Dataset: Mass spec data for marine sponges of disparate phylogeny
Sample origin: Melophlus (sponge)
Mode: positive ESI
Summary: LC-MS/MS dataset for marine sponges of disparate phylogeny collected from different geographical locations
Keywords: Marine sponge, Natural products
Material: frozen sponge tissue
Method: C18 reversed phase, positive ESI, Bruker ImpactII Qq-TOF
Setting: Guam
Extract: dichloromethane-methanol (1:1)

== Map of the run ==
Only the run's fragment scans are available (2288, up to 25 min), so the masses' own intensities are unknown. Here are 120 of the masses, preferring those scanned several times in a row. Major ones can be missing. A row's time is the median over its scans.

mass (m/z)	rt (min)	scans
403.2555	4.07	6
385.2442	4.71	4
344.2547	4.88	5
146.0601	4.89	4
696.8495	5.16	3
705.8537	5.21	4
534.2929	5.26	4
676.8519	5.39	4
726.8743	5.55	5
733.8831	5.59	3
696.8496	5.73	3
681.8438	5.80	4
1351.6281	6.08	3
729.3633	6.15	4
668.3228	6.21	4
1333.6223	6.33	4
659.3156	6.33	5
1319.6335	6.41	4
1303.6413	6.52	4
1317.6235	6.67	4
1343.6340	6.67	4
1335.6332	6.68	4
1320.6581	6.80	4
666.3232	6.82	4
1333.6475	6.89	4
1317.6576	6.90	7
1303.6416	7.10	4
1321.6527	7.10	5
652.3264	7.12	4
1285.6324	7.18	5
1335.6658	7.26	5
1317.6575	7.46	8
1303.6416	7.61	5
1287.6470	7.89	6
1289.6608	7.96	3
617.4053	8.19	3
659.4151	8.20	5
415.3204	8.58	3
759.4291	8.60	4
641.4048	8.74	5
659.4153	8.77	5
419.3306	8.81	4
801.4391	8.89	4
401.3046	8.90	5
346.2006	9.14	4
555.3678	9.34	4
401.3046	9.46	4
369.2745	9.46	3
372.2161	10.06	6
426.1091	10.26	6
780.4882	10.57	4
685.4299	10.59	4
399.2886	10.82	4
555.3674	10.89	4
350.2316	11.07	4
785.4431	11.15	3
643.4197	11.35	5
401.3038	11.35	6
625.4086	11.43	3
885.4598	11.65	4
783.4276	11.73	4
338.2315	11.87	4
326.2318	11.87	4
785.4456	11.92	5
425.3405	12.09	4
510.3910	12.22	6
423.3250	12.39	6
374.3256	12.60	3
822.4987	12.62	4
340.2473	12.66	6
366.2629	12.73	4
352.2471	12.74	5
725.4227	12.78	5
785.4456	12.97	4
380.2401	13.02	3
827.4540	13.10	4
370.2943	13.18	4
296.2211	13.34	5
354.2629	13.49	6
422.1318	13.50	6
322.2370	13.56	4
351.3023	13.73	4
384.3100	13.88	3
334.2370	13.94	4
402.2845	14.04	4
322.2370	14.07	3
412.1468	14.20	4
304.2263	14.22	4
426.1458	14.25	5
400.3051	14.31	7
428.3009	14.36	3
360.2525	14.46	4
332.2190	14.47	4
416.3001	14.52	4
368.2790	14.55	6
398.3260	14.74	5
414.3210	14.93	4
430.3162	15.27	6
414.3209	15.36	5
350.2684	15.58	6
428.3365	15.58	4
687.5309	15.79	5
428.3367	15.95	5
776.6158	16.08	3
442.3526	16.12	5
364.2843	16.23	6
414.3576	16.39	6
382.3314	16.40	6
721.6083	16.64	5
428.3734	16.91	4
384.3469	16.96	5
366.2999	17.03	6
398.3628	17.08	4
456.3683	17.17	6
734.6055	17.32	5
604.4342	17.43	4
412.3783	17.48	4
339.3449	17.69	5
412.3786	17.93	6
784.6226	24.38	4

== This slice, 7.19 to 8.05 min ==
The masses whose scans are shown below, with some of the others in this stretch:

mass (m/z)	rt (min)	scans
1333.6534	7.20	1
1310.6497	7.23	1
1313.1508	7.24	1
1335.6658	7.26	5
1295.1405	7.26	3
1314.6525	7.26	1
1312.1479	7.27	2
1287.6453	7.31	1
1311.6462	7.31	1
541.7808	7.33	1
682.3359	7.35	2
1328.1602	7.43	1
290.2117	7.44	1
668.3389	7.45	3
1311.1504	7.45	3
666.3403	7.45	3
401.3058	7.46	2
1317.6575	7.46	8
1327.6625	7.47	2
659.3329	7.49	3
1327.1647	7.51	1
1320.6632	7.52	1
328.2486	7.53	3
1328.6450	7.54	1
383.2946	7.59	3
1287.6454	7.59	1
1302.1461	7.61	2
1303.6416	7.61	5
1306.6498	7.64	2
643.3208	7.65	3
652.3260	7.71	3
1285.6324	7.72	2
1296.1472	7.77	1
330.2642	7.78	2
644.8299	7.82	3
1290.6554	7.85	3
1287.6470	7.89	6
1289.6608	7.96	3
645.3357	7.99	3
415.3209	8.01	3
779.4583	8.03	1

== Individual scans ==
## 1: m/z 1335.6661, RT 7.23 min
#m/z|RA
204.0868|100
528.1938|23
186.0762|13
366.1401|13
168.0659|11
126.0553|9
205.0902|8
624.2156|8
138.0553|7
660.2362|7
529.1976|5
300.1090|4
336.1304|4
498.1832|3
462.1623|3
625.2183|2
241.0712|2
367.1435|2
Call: Putatively Sarasinoside H2/I2 (C63H102N2O28, [M+H]+): COC1CC(C(C)CC(=O)C=C(C)C)C2(C)CCC3(O)C(=C12)CCC1C(C)(C)C(OC2OCC(OC4OC(CO)C(O)C(O)C4NC(C)=O)C(O)C2OC2OC(COC4OC(CO)C(O)C(O)C4OC4OC(CO)C(O)C(O)C4O)C(O)C(O)C2NC(C)=O)CCC13C Regioisomers cannot be ruled out by MS2.
Fragment ions:
- 126.0553 = C6H8NO2+
- 138.0553 = C7H8NO2+
- 168.0659 = C8H10NO3+
- 186.0762 = C8H12NO4+
- 204.0868 = C8H14NO5+
- 241.0712 = C11H13O6+
- 300.1090 = C13H18NO7+
- 336.1304 = C13H22NO9+
- 366.1401 = C14H24NO10+
- 462.1623 = C19H28NO12+

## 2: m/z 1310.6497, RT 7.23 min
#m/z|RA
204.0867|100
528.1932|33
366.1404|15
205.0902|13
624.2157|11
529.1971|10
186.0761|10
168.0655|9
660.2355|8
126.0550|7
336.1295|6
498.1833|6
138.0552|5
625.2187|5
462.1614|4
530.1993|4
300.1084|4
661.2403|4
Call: Low-mass fragments fit 138.0552 C7H8NO2+, 126.0550 C6H8NO2+. No confident formula. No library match.

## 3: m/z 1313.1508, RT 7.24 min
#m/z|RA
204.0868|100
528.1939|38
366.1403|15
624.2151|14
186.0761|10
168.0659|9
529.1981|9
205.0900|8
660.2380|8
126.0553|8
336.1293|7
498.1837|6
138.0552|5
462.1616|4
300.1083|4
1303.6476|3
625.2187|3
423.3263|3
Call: Low-mass fragments fit 168.0659 C8H10NO3+, 138.0552 C7H8NO2+, 126.0553 C6H8NO2+. No confident formula. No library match.

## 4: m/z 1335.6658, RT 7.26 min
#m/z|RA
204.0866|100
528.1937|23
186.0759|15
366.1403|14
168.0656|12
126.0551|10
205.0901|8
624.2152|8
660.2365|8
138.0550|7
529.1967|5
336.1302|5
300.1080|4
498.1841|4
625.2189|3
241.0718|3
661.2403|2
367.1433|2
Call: Neutral formula C63H102N2O28 ([M+H]+); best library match Sarasinoside H2/I2, SMILES COC1CC(C(C)CC(=O)C=C(C)C)C2(C)CCC3(O)C(=C12)CCC1C(C)(C)C(OC2OCC(OC4OC(CO)C(O)C(O)C4NC(C)=O)C(O)C2OC2OC(COC4OC(CO)C(O)C(O)C4OC4OC(CO)C(O)C(O)C4O)C(O)C(O)C2NC(C)=O)CCC13C. A positional isomer or stereoisomer could give the same spectrum.
Fragment ions:
- 126.0551 = C6H8NO2+
- 138.0550 = C7H8NO2+
- 168.0656 = C8H10NO3+
- 186.0759 = C8H12NO4+
- 204.0866 = C8H14NO5+
- 241.0718 = C11H13O6+
- 300.1080 = C13H18NO7+
- 336.1302 = C13H22NO9+
- 366.1403 = C14H24NO10+

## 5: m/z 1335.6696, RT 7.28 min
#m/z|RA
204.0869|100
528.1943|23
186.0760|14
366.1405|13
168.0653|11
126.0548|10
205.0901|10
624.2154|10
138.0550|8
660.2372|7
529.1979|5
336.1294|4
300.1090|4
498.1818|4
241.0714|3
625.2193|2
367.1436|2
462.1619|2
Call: C63H102N2O28, seen as [M+H]+. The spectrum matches Sarasinoside H2/I2, COC1CC(C(C)CC(=O)C=C(C)C)C2(C)CCC3(O)C(=C12)CCC1C(C)(C)C(OC2OCC(OC4OC(CO)C(O)C(O)C4NC(C)=O)C(O)C2OC2OC(COC4OC(CO)C(O)C(O)C4OC4OC(CO)C(O)C(O)C4O)C(O)C(O)C2NC(C)=O)CCC13C (MSI level 2). Stereochemistry is not determined. (Steroids and steroid derivatives).
Fragment ions:
- 126.0548 = C6H8NO2+
- 138.0550 = C7H8NO2+
- 168.0653 = C8H10NO3+
- 186.0760 = C8H12NO4+
- 204.0869 = C8H14NO5+
- 241.0714 = C11H13O6+
- 300.1090 = C13H18NO7+
- 336.1294 = C13H22NO9+
- 366.1405 = C14H24NO10+
- 462.1619 = C19H28NO12+
- 498.1818 = C19H32NO14+

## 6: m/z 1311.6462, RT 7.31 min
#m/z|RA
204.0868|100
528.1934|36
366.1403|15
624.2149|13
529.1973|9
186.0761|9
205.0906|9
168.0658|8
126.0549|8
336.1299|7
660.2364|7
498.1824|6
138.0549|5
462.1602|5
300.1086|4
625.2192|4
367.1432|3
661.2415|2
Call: Ion formula probably C62H100N2NaO26+. This ion alone may not settle the call.
Fragment ions:
- 126.0549 = C6H8NO2+
- 138.0549 = C7H8NO2+
- 168.0658 = C8H10NO3+
- 186.0761 = C8H12NO4+
- 204.0868 = C8H14NO5+
- 336.1299 = C13H22NO9+
- 366.1403 = C14H24NO10+

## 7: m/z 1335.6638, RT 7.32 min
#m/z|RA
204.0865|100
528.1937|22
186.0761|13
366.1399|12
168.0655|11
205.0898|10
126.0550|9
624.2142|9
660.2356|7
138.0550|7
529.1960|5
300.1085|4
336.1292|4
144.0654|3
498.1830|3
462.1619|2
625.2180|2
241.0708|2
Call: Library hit: Sarasinoside H2/I2; C63H102N2O28; [M+H]+; COC1CC(C(C)CC(=O)C=C(C)C)C2(C)CCC3(O)C(=C12)CCC1C(C)(C)C(OC2OCC(OC4OC(CO)C(O)C(O)C4NC(C)=O)C(O)C2OC2OC(COC4OC(CO)C(O)C(O)C4OC4OC(CO)C(O)C(O)C4O)C(O)C(O)C2NC(C)=O)CCC13C. Regioisomers cannot be ruled out by MS2.
Fragment ions:
- 126.0550 = C6H8NO2+
- 138.0550 = C7H8NO2+
- 144.0654 = C6H10NO3+
- 168.0655 = C8H10NO3+
- 186.0761 = C8H12NO4+
- 204.0865 = C8H14NO5+
- 241.0708 = C11H13O6+
- 300.1085 = C13H18NO7+
- 336.1292 = C13H22NO9+
- 366.1399 = C14H24NO10+
- 462.1619 = C19H28NO12+

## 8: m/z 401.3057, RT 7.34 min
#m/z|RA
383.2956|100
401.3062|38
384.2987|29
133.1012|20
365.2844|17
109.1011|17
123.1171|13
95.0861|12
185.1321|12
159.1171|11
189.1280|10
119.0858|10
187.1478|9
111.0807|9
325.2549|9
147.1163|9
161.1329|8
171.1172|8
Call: C26H41O3+; most likely C26H40O3 as [M+H]+. No structure assigned.
Fragment ions:
- 95.0861 = C7H11+
- 109.1011 = C8H13+
- 111.0807 = C7H11O+
- 119.0858 = C9H11+
- 123.1171 = C9H15+
- 133.1012 = C10H13+
- 147.1163 = C11H15+
- 159.1171 = C12H15+
- 161.1329 = C12H17+
- 171.1172 = C13H15+
- 185.1321 = C14H17+
- 187.1478 = C14H19+
- 189.1280 = C13H17O+
- 365.2844 = C26H37O+
- 383.2956 = C26H39O2+
- 401.3062 = C26H41O3+ (precursor)
Candidates for C26H40O3 [M+H]+, with the chance of each:
- Inecalcitol, CC(CC#CC(C)(C)O)C1CCC2C(=CC=C3CC(O)CC(O)C3)CCCC21C 0.16
- CC1(C)C(O)CCC23CC24CCC2(C)C5CCC(C=O)OC5CC2(C)C4CCC13 0.07
- CC(=O)C12CCCCC1CC1C3CC(C)C4(O)CC(=O)CCC4(C)C3CCC12C 0.03
- not listed 0.74

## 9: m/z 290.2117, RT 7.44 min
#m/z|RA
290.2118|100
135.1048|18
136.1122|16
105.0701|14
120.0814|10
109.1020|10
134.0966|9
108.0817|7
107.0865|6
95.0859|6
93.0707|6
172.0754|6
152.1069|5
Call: Ion formula probably C18H28NO2+.
Fragment ions:
- 93.0707 = C7H9+
- 95.0859 = C7H11+
- 105.0701 = C8H9+
- 107.0865 = C8H11+
- 108.0817 = C7H10N+
- 109.1020 = C8H13+
- 120.0814 = C8H10N+
- 134.0966 = C9H12N+
- 135.1048 = C9H13N+•
- 136.1122 = C9H14N+
- 152.1069 = C9H14NO+
- 290.2118 = C18H28NO2+ (precursor)

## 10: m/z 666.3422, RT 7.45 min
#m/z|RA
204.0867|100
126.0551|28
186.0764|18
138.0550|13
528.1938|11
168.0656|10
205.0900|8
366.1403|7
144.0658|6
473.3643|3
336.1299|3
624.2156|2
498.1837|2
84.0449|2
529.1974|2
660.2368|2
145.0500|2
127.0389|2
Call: Low-mass fragments fit 144.0658 C6H10NO3+, 138.0550 C7H8NO2+, 126.0551 C6H8NO2+. No confident formula. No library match.

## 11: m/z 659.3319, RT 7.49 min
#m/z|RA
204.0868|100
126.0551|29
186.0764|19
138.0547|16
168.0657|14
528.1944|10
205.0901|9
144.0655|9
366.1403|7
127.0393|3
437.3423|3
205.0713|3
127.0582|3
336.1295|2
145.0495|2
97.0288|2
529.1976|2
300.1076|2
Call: Low-mass fragments fit 168.0657 C8H10NO3+, 144.0655 C6H10NO3+, 126.0551 C6H8NO2+. No confident formula. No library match.

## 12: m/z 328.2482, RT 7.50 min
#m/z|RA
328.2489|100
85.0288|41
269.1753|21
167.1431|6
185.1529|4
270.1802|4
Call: Composition C18H34NO4+; not identified further. Class: Fatty Acyls.
Fragment ions:
- 85.0288 = C4H5O2+
- 167.1431 = C11H19O+
- 185.1529 = C11H21O2+
- 269.1753 = C15H25O4+
- 328.2489 = C18H34NO4+ (precursor)

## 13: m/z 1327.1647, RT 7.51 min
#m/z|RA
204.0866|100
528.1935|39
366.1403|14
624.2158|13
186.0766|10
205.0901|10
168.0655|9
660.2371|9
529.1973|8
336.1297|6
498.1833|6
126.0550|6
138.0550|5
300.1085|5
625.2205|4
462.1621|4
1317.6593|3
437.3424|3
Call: Low-mass fragments fit 138.0550 C7H8NO2+, 126.0550 C6H8NO2+. No confident formula. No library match.

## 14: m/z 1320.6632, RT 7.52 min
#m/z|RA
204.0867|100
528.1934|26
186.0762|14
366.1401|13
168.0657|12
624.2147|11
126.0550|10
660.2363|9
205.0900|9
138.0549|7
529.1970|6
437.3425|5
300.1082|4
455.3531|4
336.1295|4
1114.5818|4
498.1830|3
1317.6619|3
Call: Ion formula probably C63H102NO28+.
Fragment ions:
- 126.0550 = C6H8NO2+
- 138.0549 = C7H8NO2+
- 168.0657 = C8H10NO3+
- 186.0762 = C8H12NO4+
- 204.0867 = C8H14NO5+
- 300.1082 = C13H18NO7+
- 366.1401 = C14H24NO10+
- 437.3425 = C30H45O2+
- 455.3531 = C30H47O3+

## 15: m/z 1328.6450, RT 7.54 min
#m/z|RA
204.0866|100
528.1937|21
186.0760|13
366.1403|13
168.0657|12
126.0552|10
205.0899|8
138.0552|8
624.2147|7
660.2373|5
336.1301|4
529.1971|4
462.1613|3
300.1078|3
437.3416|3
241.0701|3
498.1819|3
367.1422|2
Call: Low-mass fragments fit 168.0657 C8H10NO3+, 138.0552 C7H8NO2+, 126.0552 C6H8NO2+. No confident formula. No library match.

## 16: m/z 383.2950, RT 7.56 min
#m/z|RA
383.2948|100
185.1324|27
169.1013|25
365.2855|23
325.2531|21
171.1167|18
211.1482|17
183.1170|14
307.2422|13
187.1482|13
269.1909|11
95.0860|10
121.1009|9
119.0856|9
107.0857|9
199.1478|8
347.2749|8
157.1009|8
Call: Composition C26H39O2+; not identified further.
Fragment ions:
- 95.0860 = C7H11+
- 107.0857 = C8H11+
- 119.0856 = C9H11+
- 121.1009 = C9H13+
- 157.1009 = C12H13+
- 169.1013 = C13H13+
- 171.1167 = C13H15+
- 183.1170 = C14H15+
- 185.1324 = C14H17+
- 187.1482 = C14H19+
- 199.1478 = C15H19+
- 211.1482 = C16H19+
- 269.1909 = C19H25O+
- 307.2422 = C23H31+
- 325.2531 = C23H33O+
- 347.2749 = C26H35+
- 365.2855 = C26H37O+
- 383.2948 = C26H39O2+ (precursor)

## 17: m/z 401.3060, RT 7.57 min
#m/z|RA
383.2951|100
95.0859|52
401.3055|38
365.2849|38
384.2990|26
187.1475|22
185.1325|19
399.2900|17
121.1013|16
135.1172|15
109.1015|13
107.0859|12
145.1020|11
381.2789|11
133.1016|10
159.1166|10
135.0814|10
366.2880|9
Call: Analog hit: a known compound | CC(CCC(=O)O)C1CCC2C3CC(=O)C4CC(O)CCC4(C)C3CCC12C | [M+H-H2O]+ | delta +28.0313 | +C2H4. That gives C26H41O3+. The scaffold is a hypothesis.
Fragment ions:
- 95.0859 = C7H11+
- 107.0859 = C8H11+
- 109.1015 = C8H13+
- 121.1013 = C9H13+
- 133.1016 = C10H13+
- 135.1172 = C10H15+
- 145.1020 = C11H13+
- 159.1166 = C12H15+
- 185.1325 = C14H17+
- 187.1475 = C14H19+
- 365.2849 = C26H37O+
- 383.2951 = C26H39O2+
- 401.3055 = C26H41O3+ (precursor)

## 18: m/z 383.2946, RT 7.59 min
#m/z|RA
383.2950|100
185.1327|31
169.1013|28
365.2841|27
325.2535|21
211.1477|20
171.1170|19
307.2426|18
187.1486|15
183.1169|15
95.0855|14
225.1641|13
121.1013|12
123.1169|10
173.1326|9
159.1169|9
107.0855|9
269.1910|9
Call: Composition C26H39O2+; not identified further.
Fragment ions:
- 95.0855 = C7H11+
- 107.0855 = C8H11+
- 121.1013 = C9H13+
- 123.1169 = C9H15+
- 159.1169 = C12H15+
- 169.1013 = C13H13+
- 171.1170 = C13H15+
- 173.1326 = C13H17+
- 183.1169 = C14H15+
- 185.1327 = C14H17+
- 187.1486 = C14H19+
- 211.1477 = C16H19+
- 225.1641 = C17H21+
- 269.1910 = C19H25O+
- 307.2426 = C23H31+
- 325.2535 = C23H33O+
- 365.2841 = C26H37O+
- 383.2950 = C26H39O2+ (precursor)

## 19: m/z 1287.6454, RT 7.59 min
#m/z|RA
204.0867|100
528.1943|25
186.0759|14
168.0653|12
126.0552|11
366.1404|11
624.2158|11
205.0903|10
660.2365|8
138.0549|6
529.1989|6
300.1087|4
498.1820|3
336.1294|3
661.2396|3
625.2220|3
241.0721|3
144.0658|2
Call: Composition C62H99N2O26+; not identified further. Class: Steroids and steroid derivatives.
Fragment ions:
- 126.0552 = C6H8NO2+
- 138.0549 = C7H8NO2+
- 168.0653 = C8H10NO3+
- 186.0759 = C8H12NO4+
- 204.0867 = C8H14NO5+
- 300.1087 = C13H18NO7+
- 366.1404 = C14H24NO10+

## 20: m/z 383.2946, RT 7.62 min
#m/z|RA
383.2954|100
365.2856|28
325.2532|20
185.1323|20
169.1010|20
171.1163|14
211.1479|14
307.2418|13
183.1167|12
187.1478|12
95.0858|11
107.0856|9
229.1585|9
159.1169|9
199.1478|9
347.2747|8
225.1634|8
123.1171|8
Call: Composition C26H39O2+; not identified further.
Fragment ions:
- 95.0858 = C7H11+
- 107.0856 = C8H11+
- 123.1171 = C9H15+
- 159.1169 = C12H15+
- 169.1010 = C13H13+
- 171.1163 = C13H15+
- 183.1167 = C14H15+
- 185.1323 = C14H17+
- 187.1478 = C14H19+
- 199.1478 = C15H19+
- 211.1479 = C16H19+
- 225.1634 = C17H21+
- 229.1585 = C16H21O+
- 307.2418 = C23H31+
- 325.2532 = C23H33O+
- 347.2747 = C26H35+
- 365.2856 = C26H37O+
- 383.2954 = C26H39O2+ (precursor)

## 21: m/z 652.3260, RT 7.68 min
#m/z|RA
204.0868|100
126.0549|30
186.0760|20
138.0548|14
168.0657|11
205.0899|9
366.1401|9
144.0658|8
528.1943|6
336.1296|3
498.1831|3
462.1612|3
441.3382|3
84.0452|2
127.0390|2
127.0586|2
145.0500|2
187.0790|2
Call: Low-mass fragments fit 168.0657 C8H10NO3+, 144.0658 C6H10NO3+. No confident formula. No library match.

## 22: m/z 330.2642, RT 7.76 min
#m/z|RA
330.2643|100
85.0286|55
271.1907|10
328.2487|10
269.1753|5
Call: Composition C18H36NO4+; not identified further. Class: Fatty Acyls.
Fragment ions:
- 85.0286 = C4H5O2+
- 271.1907 = C15H27O4+
- 330.2643 = C18H36NO4+ (precursor)

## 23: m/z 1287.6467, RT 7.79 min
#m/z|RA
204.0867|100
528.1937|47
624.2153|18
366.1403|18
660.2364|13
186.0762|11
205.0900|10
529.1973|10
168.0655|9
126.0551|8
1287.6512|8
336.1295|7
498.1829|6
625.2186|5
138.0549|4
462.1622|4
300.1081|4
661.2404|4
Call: Composition C62H99N2O26+; not identified further. Class: Steroids and steroid derivatives.
Fragment ions:
- 126.0551 = C6H8NO2+
- 138.0549 = C7H8NO2+
- 168.0655 = C8H10NO3+
- 186.0762 = C8H12NO4+
- 204.0867 = C8H14NO5+
- 300.1081 = C13H18NO7+
- 336.1295 = C13H22NO9+
- 366.1403 = C14H24NO10+
- 462.1622 = C19H28NO12+
- 1287.6512 = C62H99N2O26+ (precursor)

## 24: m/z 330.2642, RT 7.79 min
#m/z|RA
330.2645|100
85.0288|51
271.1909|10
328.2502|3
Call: Composition C18H36NO4+; not identified further. Class: Fatty Acyls.
Fragment ions:
- 85.0288 = C4H5O2+
- 271.1909 = C15H27O4+
- 330.2645 = C18H36NO4+ (precursor)

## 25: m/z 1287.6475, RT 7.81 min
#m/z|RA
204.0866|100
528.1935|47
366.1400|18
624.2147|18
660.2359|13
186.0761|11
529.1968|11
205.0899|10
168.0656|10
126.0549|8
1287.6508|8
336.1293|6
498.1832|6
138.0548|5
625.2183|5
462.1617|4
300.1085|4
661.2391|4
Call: Composition C62H99N2O26+; not identified further.
Fragment ions:
- 126.0549 = C6H8NO2+
- 138.0548 = C7H8NO2+
- 168.0656 = C8H10NO3+
- 186.0761 = C8H12NO4+
- 204.0866 = C8H14NO5+
- 336.1293 = C13H22NO9+
- 366.1400 = C14H24NO10+
- 462.1617 = C19H28NO12+
- 1287.6508 = C62H99N2O26+ (precursor)

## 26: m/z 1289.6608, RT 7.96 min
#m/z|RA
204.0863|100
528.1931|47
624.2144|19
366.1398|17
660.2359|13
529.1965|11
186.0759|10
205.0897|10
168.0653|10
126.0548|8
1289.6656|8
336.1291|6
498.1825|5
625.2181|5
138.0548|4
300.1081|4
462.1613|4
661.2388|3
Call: C62H100N2O26, seen as [M+H]+. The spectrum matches Sarasinoside A1, CC(=O)NC1C(OC2COC(OC3CCC4(C)C5=C(CCC4C3(C)C)C3CCC(C(C)CC(=O)C=C(C)C)C3(C)CC5)C(OC3OC(COC4OC(CO)C(O)C(O)C4OC4OC(CO)C(O)C(O)C4O)C(O)C(O)C3NC(C)=O)C2O)OC(CO)C(O)C1O (MSI level 2). Regioisomers cannot be ruled out by MS2. Class: Lipids and lipid-like molecules > Prenol lipids.
Fragment ions:
- 126.0548 = C6H8NO2+
- 138.0548 = C7H8NO2+
- 168.0653 = C8H10NO3+
- 186.0759 = C8H12NO4+
- 204.0863 = C8H14NO5+
- 300.1081 = C13H18NO7+
- 336.1291 = C13H22NO9+
- 366.1398 = C14H24NO10+
- 462.1613 = C19H28NO12+
- 1289.6656 = C62H101N2O26+ (precursor)

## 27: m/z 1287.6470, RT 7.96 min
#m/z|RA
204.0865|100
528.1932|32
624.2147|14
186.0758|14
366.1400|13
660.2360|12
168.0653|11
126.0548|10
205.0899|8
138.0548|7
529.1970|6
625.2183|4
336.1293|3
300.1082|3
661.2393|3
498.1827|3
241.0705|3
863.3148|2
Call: Composition C62H99N2O26+; not identified further.
Fragment ions:
- 126.0548 = C6H8NO2+
- 138.0548 = C7H8NO2+
- 168.0653 = C8H10NO3+
- 186.0758 = C8H12NO4+
- 204.0865 = C8H14NO5+
- 366.1400 = C14H24NO10+

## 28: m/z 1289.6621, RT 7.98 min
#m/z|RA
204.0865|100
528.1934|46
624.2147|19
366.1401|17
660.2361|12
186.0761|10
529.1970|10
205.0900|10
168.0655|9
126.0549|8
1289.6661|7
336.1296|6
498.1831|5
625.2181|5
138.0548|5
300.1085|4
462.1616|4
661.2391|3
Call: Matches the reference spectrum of Sarasinoside A1. Formula C62H100N2O26, ion [M+H]+, structure CC(=O)NC1C(OC2COC(OC3CCC4(C)C5=C(CCC4C3(C)C)C3CCC(C(C)CC(=O)C=C(C)C)C3(C)CC5)C(OC3OC(COC4OC(CO)C(O)C(O)C4OC4OC(CO)C(O)C(O)C4O)C(O)C(O)C3NC(C)=O)C2O)OC(CO)C(O)C1O. Stereochemistry is not determined.
Fragment ions:
- 126.0549 = C6H8NO2+
- 138.0548 = C7H8NO2+
- 168.0655 = C8H10NO3+
- 186.0761 = C8H12NO4+
- 204.0865 = C8H14NO5+
- 300.1085 = C13H18NO7+
- 336.1296 = C13H22NO9+
- 366.1401 = C14H24NO10+
- 462.1616 = C19H28NO12+
- 1289.6661 = C62H101N2O26+ (precursor)

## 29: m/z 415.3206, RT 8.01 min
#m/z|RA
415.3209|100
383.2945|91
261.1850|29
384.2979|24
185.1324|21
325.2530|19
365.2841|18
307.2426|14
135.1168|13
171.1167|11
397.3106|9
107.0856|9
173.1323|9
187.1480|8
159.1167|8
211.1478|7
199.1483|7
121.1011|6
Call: Composition C27H43O3+; not identified further.
Fragment ions:
- 107.0856 = C8H11+
- 121.1011 = C9H13+
- 135.1168 = C10H15+
- 159.1167 = C12H15+
- 171.1167 = C13H15+
- 173.1323 = C13H17+
- 185.1324 = C14H17+
- 187.1480 = C14H19+
- 199.1483 = C15H19+
- 211.1478 = C16H19+
- 261.1850 = C17H25O2+
- 325.2530 = C23H33O+
- 365.2841 = C26H37O+
- 383.2945 = C26H39O2+
- 397.3106 = C27H41O2+
- 415.3209 = C27H43O3+ (precursor)

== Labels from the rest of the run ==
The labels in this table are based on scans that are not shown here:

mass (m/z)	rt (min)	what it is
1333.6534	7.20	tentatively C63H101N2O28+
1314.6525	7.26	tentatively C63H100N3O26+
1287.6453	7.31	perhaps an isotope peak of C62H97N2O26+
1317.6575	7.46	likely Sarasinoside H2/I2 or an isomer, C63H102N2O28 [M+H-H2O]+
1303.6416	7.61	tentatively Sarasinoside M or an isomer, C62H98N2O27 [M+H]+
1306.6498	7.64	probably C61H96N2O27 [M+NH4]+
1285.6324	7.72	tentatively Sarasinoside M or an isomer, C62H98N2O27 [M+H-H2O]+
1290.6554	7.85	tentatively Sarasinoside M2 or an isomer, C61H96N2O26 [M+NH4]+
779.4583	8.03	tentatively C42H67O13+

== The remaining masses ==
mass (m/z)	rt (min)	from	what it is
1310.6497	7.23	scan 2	not assigned
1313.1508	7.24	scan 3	not assigned
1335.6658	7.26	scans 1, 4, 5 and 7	putatively Sarasinoside H2/I2 or an isomer, C63H102N2O28 [M+H]+
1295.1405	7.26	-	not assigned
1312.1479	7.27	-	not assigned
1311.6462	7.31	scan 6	tentatively C62H100N2NaO26+
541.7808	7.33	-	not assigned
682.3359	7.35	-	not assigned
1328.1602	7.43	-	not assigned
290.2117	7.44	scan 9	tentatively C18H28NO2+
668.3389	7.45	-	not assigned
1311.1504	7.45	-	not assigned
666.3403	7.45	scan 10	not assigned
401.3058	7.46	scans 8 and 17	probably C26H40O3 [M+H]+
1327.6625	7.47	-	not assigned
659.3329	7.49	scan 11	not assigned
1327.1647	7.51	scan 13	not assigned
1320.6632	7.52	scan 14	tentatively C63H102NO28+
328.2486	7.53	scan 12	C18H34NO4+
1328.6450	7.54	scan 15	not assigned
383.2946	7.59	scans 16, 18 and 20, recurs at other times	C26H39O2+ (perhaps background, or a peak's tail)
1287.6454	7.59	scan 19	C62H99N2O26+
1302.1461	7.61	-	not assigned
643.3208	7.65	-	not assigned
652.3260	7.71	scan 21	not assigned
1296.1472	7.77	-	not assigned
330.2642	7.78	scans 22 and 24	C18H36NO4+
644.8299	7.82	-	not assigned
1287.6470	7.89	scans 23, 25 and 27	C62H99N2O26+
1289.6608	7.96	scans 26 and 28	putatively Sarasinoside A1 or an isomer, C62H100N2O26 [M+H]+
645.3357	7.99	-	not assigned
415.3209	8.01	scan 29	C27H43O3+